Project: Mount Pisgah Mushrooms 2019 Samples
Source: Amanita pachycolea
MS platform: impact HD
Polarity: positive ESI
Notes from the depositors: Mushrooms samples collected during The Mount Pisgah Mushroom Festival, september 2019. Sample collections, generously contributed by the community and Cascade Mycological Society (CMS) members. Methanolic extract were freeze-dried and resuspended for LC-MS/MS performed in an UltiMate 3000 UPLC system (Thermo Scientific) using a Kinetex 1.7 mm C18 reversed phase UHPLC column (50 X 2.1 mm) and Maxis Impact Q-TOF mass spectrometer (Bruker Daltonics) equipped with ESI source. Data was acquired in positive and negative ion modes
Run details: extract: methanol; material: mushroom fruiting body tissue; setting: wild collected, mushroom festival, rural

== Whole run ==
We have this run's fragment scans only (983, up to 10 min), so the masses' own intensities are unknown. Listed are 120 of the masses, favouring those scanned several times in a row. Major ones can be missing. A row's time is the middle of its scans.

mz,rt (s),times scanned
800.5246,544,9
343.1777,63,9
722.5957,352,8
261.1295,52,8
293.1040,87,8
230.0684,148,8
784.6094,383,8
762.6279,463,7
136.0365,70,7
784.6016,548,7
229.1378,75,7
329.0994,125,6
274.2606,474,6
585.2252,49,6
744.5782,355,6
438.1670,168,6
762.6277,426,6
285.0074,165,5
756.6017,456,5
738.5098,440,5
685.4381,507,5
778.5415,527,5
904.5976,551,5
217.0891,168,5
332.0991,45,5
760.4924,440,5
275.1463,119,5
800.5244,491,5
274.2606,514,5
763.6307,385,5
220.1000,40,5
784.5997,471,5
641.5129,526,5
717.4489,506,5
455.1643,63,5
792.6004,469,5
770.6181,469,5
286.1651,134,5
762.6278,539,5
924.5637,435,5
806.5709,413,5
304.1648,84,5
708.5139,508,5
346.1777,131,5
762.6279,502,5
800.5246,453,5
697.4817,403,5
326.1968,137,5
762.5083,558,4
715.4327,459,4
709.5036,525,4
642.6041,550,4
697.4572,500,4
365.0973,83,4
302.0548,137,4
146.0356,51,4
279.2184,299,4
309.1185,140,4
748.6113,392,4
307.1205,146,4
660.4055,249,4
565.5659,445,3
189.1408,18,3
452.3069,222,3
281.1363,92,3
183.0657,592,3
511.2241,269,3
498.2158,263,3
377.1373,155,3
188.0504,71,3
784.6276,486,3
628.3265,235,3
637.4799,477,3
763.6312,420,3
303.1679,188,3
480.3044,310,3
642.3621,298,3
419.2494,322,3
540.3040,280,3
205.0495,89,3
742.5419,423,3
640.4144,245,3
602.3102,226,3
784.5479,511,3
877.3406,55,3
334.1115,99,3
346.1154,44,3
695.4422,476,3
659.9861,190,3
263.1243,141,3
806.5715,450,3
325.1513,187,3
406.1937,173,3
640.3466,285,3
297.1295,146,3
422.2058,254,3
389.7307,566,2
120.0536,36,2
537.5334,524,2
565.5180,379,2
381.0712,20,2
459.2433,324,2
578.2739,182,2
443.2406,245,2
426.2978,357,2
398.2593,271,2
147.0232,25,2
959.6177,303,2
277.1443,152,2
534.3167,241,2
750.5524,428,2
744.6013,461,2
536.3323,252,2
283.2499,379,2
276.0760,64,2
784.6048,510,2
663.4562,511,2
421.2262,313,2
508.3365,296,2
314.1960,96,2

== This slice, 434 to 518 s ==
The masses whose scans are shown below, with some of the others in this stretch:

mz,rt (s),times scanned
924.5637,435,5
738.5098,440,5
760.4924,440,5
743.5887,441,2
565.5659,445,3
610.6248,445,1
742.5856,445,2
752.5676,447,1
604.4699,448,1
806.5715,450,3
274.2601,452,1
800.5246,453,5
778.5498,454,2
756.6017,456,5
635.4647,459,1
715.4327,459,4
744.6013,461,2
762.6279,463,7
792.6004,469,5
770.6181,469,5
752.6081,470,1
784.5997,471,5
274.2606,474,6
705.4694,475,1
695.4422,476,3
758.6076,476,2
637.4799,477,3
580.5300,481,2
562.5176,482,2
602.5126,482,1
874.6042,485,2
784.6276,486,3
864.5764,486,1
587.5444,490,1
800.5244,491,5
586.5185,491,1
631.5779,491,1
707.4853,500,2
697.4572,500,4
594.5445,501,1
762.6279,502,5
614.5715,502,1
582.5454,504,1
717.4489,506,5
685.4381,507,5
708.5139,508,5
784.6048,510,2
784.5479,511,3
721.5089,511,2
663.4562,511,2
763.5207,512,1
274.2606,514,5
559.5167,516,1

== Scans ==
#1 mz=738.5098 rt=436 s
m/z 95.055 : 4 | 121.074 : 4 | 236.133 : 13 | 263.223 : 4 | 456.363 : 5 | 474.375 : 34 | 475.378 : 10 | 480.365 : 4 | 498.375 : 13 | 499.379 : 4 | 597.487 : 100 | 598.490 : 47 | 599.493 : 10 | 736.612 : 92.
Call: [M+H]+ of PE 36:5, C41H72NO8P (rule-based lipid annotation).
Annotated peaks: 597.487 C39H65O4+ | 263.223 C14H31O4+

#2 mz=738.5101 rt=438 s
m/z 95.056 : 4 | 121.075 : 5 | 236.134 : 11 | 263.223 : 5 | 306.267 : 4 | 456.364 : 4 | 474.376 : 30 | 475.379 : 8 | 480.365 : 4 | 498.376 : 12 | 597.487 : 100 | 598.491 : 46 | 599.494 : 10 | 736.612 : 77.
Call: Level 3: PE 36:5 | C41H72NO8P | [M+H]+. Only the total of carbons and double bonds is known.
Annotated peaks: 597.487 C39H65O4+ | 263.223 C14H31O4+

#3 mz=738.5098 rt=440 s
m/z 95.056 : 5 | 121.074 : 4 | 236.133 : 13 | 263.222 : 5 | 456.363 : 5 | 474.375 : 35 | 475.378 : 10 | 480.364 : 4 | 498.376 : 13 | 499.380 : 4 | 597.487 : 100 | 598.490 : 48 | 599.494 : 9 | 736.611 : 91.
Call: Level 3: PE 36:5 | C41H72NO8P | [M+H]+.
Annotated peaks: 597.487 C39H65O4+ | 263.222 C14H31O4+

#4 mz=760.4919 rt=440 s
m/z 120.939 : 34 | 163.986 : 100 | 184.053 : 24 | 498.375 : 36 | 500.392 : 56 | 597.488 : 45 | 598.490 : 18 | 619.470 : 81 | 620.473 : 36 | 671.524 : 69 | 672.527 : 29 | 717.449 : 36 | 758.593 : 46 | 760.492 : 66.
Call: Elutes with scan 1, and the two masses fit one molecule, C41H72NO8P, as [M+H]+ there and [M+Na]+ here. The ion is then C41H72NNaO8P+.

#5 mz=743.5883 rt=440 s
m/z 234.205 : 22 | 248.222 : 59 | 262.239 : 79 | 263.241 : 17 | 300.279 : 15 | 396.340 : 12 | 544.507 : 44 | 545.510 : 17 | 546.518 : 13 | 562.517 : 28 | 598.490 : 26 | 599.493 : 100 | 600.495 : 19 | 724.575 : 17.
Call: Best ion formula, uncertain: C42H80NO9+. The selected precursor is its M+1 isotope peak. (p = 0.73)

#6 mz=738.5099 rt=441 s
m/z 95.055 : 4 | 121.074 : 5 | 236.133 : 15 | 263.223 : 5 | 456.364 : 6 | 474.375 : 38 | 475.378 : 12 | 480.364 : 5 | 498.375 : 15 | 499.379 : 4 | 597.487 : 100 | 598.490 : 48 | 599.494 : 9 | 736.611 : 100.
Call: [M+H]+ of PE 36:5, C41H72NO8P (rule-based lipid annotation). Sum composition; the individual chains are not resolved.
Annotated peaks: 597.487 C39H65O4+ | 263.223 C14H31O4+

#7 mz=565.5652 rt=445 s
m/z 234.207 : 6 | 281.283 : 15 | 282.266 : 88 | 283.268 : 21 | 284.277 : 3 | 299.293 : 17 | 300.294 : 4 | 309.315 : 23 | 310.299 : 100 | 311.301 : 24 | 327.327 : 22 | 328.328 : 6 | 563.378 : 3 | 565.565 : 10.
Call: Formula candidates: C36H73N2O2+, score 0.14. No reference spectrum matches.

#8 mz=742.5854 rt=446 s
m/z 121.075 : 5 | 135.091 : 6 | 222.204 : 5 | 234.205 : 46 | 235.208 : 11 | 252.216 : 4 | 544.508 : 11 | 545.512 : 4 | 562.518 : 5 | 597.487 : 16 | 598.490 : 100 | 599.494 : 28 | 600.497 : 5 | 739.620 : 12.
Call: Best ion formula, uncertain: C42H80NO9+.

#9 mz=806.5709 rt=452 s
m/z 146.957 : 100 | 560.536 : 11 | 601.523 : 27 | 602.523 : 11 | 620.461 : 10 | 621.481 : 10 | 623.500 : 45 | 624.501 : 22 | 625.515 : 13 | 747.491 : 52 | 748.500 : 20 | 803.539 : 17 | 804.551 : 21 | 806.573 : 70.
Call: Best ion formula, uncertain: C46H81NO8P+.

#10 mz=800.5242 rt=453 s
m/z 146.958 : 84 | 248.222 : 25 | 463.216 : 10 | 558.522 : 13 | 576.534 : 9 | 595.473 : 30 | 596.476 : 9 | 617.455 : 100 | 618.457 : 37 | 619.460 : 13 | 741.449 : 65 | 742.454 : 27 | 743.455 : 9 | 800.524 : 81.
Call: Best ion formula, uncertain: C44H76NNaO8P+. (p = 0.71).
Annotated peaks: 800.524 C44H76NNaO8P+ precursor | 741.449 C41H67NaO8P+ loss of C3H9N | 248.222 C13H30NO3+

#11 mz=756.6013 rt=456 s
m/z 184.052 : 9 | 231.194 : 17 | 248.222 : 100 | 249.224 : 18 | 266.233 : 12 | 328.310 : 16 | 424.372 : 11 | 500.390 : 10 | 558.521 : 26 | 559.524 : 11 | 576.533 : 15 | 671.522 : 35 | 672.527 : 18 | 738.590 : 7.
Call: Probably HexCer 37:2;O3, C43H81NO9, as [M+H]+. (p = 0.81).
Annotated peaks: 738.590 C43H80NO8+ loss of H2O | 671.522 C42H71O6+ | 576.533 C37H70NO3+ | 248.222 C13H30NO3+

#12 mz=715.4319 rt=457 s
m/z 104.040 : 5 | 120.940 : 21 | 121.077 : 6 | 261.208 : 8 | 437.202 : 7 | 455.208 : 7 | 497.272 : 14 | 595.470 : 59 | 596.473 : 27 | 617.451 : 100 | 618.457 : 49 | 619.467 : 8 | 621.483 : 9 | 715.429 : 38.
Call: Best ion formula, uncertain: C39H65NaO8P+. (p = 0.54).
Annotated peaks: 715.429 C39H65NaO8P+ precursor | 619.467 C39H64NaO4+ loss of HO4P | 617.451 C39H62NaO4+ loss of H3PO4 | 595.470 C37H64NaO4+

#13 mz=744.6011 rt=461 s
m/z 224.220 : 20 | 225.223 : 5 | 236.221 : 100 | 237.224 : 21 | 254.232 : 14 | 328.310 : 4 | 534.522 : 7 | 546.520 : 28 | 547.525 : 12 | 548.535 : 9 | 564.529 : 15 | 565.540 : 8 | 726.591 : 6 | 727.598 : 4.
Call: Best ion formula, uncertain: C42H82NO9+. Much of the strong signal is not assigned to this ion.

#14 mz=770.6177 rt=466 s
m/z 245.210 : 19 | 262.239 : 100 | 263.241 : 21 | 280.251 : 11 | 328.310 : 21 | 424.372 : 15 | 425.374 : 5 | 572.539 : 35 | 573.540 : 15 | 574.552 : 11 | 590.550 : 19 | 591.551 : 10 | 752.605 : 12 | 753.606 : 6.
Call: A weak lead: HexCer 38:2;O3, C44H83NO9, [M+H]+. (p = 0.67).
Annotated peaks: 752.605 C44H82NO8+ loss of H2O | 591.551 C42H71O+ | 590.550 C38H72NO3+ | 572.539 C38H70NO2+ | 262.239 C14H32NO3+ | 245.210 C14H29O3+

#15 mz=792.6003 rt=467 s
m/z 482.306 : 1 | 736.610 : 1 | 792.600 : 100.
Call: Comes out with scan 14, and together they fit one molecule, C44H83NO9, as [M+H]+ there and [M+Na]+ here. So this ion is probably C44H83NNaO9+.
Annotated peaks: 792.600 C44H83NNaO9+ precursor | 482.306 C24H45NNaO7+

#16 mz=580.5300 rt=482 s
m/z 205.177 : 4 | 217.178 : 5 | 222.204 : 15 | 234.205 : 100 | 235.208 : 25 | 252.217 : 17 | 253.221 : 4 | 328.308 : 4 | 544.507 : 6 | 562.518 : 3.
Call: Formula candidates: C36H70NO4+, score 0.81. Top candidate: [M+H]+ of C36H69NO4. Assuming C36H70NO4+: peaks explained: 544.507 C36H66NO2+, 234.205 C12H28NO3+. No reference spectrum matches.

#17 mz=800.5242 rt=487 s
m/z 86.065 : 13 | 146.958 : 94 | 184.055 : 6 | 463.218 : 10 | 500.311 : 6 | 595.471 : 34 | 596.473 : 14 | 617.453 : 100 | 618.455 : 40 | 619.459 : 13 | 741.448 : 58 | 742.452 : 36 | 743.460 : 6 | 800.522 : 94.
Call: Best ion formula, uncertain: C44H76NNaO8P+. (p = 0.71).
Annotated peaks: 800.522 C44H76NNaO8P+ precursor | 743.460 C41H69NaO8P+ loss of C3H7N | 742.452 C41H68NaO8P+• | 741.448 C41H67NaO8P+ loss of C3H9N

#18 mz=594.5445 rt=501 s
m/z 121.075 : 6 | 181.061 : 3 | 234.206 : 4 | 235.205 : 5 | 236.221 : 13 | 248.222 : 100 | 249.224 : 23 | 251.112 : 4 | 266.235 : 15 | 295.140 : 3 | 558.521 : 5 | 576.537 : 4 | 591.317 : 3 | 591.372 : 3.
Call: Formula candidates: C37H72NO4+, score 0.72. Top candidate: [M+H]+ of C37H71NO4. Assuming C37H72NO4+: peaks explained: 248.222 C13H30NO3+, 235.205 C16H27O+, 234.206 C12H28NO3+. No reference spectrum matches.

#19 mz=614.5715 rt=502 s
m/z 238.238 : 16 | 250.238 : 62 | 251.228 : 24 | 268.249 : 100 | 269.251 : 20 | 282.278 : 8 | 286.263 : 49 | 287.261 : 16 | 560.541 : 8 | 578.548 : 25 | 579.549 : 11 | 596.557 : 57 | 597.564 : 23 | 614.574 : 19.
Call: Best ion formula, uncertain: C37H76NO5+. Much of the strong signal is not assigned to this ion.

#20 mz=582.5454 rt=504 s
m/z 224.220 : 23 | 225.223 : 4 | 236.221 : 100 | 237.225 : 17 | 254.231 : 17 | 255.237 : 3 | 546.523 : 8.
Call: Best ion formula, uncertain: C36H72NO4+. Much of the strong signal is not assigned to this ion.

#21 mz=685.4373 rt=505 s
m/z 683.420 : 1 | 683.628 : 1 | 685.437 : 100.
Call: Ion formula C42H63NaO4P+; adduct and structure open. This ion alone may not settle the call.

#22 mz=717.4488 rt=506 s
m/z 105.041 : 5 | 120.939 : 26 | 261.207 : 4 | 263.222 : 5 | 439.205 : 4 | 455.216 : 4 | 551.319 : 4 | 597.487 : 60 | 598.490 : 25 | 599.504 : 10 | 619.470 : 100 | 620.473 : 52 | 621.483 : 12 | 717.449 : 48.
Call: Probably PA 36:5, C39H67O8P, as [M+Na]+. (p = 0.81).
Annotated peaks: 717.449 C39H67NaO8P+ precursor | 621.483 C39H66NaO4+ loss of HO4P | 619.470 C39H64NaO4+ loss of H3PO4 | 597.487 C37H66NaO4+ | 455.216 C21H37NaO7P+ | 263.222 C14H31O4+ | 261.207 C14H29O4+

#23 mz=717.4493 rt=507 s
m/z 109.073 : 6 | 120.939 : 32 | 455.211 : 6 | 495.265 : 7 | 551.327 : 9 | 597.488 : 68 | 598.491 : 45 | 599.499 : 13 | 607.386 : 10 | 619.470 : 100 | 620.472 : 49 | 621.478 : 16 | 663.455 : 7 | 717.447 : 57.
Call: Probably PA 36:5, C39H67O8P, as [M+Na]+. (p = 0.81).
Annotated peaks: 717.447 C39H67NaO8P+ precursor | 619.470 C39H64NaO4+ loss of H3PO4 | 598.491 C37H67NaO4+• | 597.488 C37H66NaO4+

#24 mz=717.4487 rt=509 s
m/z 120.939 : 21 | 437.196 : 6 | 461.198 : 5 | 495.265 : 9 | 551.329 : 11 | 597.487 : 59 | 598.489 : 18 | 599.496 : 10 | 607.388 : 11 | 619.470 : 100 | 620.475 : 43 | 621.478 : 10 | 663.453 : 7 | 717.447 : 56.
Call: Probably PA 36:5, C39H67O8P, as [M+Na]+. (p = 0.81).
Annotated peaks: 717.447 C39H67NaO8P+ precursor | 619.470 C39H64NaO4+ loss of H3PO4 | 597.487 C37H66NaO4+

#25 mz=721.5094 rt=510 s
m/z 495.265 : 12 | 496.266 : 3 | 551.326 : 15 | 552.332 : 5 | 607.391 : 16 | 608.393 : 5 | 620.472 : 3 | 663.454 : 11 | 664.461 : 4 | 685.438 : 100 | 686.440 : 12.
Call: Best ion formula, uncertain: C44H70N2O4P+. This ion alone may not settle the call. Much of the strong signal is not assigned to this ion.

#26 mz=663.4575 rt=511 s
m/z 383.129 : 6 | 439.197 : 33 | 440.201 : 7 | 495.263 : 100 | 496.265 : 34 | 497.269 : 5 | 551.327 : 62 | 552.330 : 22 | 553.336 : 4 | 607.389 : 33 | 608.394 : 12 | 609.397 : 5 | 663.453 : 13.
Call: Best ion formula, uncertain: C42H64O4P+. This ion alone may not settle the call.

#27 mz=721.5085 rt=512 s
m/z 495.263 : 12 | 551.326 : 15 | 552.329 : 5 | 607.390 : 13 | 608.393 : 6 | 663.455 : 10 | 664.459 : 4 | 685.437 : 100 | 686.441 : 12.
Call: Best ion formula, uncertain: C44H70N2O4P+. This ion alone may not settle the call. Much of the strong signal is not assigned to this ion.

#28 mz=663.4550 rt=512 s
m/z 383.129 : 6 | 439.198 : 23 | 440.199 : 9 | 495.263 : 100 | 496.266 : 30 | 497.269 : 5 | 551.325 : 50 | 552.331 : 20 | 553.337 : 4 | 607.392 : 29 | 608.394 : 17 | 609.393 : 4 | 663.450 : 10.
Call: Best ion formula, uncertain: C42H64O4P+. This ion alone may not settle the call.

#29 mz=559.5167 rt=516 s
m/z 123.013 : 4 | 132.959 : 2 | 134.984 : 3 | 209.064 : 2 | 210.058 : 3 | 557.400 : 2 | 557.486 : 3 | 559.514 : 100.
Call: Likely inorganic or metal-containing ion. A better scan would help confirm this. (p = 0.78)

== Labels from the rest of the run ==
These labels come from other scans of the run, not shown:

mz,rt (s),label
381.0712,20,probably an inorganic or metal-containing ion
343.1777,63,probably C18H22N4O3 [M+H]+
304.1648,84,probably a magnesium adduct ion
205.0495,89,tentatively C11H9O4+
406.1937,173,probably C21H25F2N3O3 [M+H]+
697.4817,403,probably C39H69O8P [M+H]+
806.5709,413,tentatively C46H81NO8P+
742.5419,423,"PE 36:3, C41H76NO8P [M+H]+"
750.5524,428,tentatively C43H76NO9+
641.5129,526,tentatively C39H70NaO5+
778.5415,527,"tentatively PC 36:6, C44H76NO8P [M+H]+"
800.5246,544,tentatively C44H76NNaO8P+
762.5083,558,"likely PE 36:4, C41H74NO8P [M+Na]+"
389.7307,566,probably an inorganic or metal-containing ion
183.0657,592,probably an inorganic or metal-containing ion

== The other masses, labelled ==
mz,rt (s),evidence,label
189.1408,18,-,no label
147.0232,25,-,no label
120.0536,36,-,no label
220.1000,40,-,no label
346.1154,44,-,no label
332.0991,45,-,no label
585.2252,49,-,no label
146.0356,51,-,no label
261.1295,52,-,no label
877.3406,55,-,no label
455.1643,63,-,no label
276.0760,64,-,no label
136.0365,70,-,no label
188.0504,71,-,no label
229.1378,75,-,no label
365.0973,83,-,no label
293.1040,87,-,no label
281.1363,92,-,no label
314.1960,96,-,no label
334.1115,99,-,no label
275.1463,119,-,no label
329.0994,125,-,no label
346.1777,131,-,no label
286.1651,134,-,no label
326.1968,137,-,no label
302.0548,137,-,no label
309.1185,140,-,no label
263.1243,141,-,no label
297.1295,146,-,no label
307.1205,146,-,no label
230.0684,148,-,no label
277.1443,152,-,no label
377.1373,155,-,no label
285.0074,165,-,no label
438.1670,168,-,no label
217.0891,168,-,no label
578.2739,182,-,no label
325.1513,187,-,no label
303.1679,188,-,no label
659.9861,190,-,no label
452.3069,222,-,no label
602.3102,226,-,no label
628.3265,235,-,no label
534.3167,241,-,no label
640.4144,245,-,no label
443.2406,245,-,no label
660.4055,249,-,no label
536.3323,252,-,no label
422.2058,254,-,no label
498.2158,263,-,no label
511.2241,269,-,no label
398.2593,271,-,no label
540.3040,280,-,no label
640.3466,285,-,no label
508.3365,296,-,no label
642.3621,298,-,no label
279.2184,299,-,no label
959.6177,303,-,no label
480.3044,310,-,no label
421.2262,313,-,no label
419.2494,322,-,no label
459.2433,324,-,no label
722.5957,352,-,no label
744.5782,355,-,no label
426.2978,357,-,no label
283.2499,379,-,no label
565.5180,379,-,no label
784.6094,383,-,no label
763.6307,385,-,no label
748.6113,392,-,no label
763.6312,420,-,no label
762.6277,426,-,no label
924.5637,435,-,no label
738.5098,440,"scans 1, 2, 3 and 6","PE 36:5, C41H72NO8P [M+H]+"
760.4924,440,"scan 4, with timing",probably [M+Na]+ of the molecule that gives 738.5098 (PE 36:5)
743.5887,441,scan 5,perhaps an isotope peak of C42H80NO9+
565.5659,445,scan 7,no label
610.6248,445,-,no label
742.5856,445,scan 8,tentatively C42H80NO9+
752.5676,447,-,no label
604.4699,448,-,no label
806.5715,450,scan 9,tentatively C46H81NO8P+
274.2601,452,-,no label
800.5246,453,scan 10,tentatively C44H76NNaO8P+
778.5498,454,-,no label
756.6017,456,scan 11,"likely HexCer 37:2;O3, C43H81NO9 [M+H]+"
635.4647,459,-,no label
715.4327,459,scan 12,tentatively C39H65NaO8P+
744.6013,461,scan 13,tentatively C42H82NO9+ (the spectrum may be mixed)
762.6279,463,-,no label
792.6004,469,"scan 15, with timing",probably [M+Na]+ of the molecule that gives 770.6181 (tentatively HexCer 38:2;O3)
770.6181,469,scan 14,"tentatively HexCer 38:2;O3, C44H83NO9 [M+H]+"
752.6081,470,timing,probably [M+H-H2O]+ of the molecule that gives 770.6181 (tentatively HexCer 38:2;O3)
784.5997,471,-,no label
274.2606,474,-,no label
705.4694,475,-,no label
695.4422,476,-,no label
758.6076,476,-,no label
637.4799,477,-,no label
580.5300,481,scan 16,no label
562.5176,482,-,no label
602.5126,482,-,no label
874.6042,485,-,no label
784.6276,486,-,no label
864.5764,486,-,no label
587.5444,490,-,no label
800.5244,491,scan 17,tentatively C44H76NNaO8P+
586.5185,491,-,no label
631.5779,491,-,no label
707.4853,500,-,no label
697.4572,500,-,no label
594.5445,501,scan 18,no label
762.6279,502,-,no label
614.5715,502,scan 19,tentatively C37H76NO5+ (the spectrum may be mixed)
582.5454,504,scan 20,tentatively C36H72NO4+ (the spectrum may be mixed)
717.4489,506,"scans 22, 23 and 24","likely PA 36:5, C39H67O8P [M+Na]+"
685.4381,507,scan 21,probably C42H63NaO4P+
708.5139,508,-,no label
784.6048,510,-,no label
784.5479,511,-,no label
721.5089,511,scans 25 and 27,tentatively C44H70N2O4P+ (the spectrum may be mixed)
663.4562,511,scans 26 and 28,tentatively C42H64O4P+
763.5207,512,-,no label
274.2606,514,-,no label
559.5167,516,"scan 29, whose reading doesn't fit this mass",no label
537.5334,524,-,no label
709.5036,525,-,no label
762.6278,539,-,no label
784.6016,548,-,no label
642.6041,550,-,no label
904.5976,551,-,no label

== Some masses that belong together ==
- At 440 s, 2 masses probably come from one molecule, PE 36:5 (C41H72NO8P): 738.5098 [M+H]+ and 760.4924 [M+Na]+.
- At 469 s, 3 masses probably come from one molecule, tentatively HexCer 38:2;O3 (C44H83NO9): 770.6181 [M+H]+, 792.6004 [M+Na]+ and 752.6081 [M+H-H2O]+.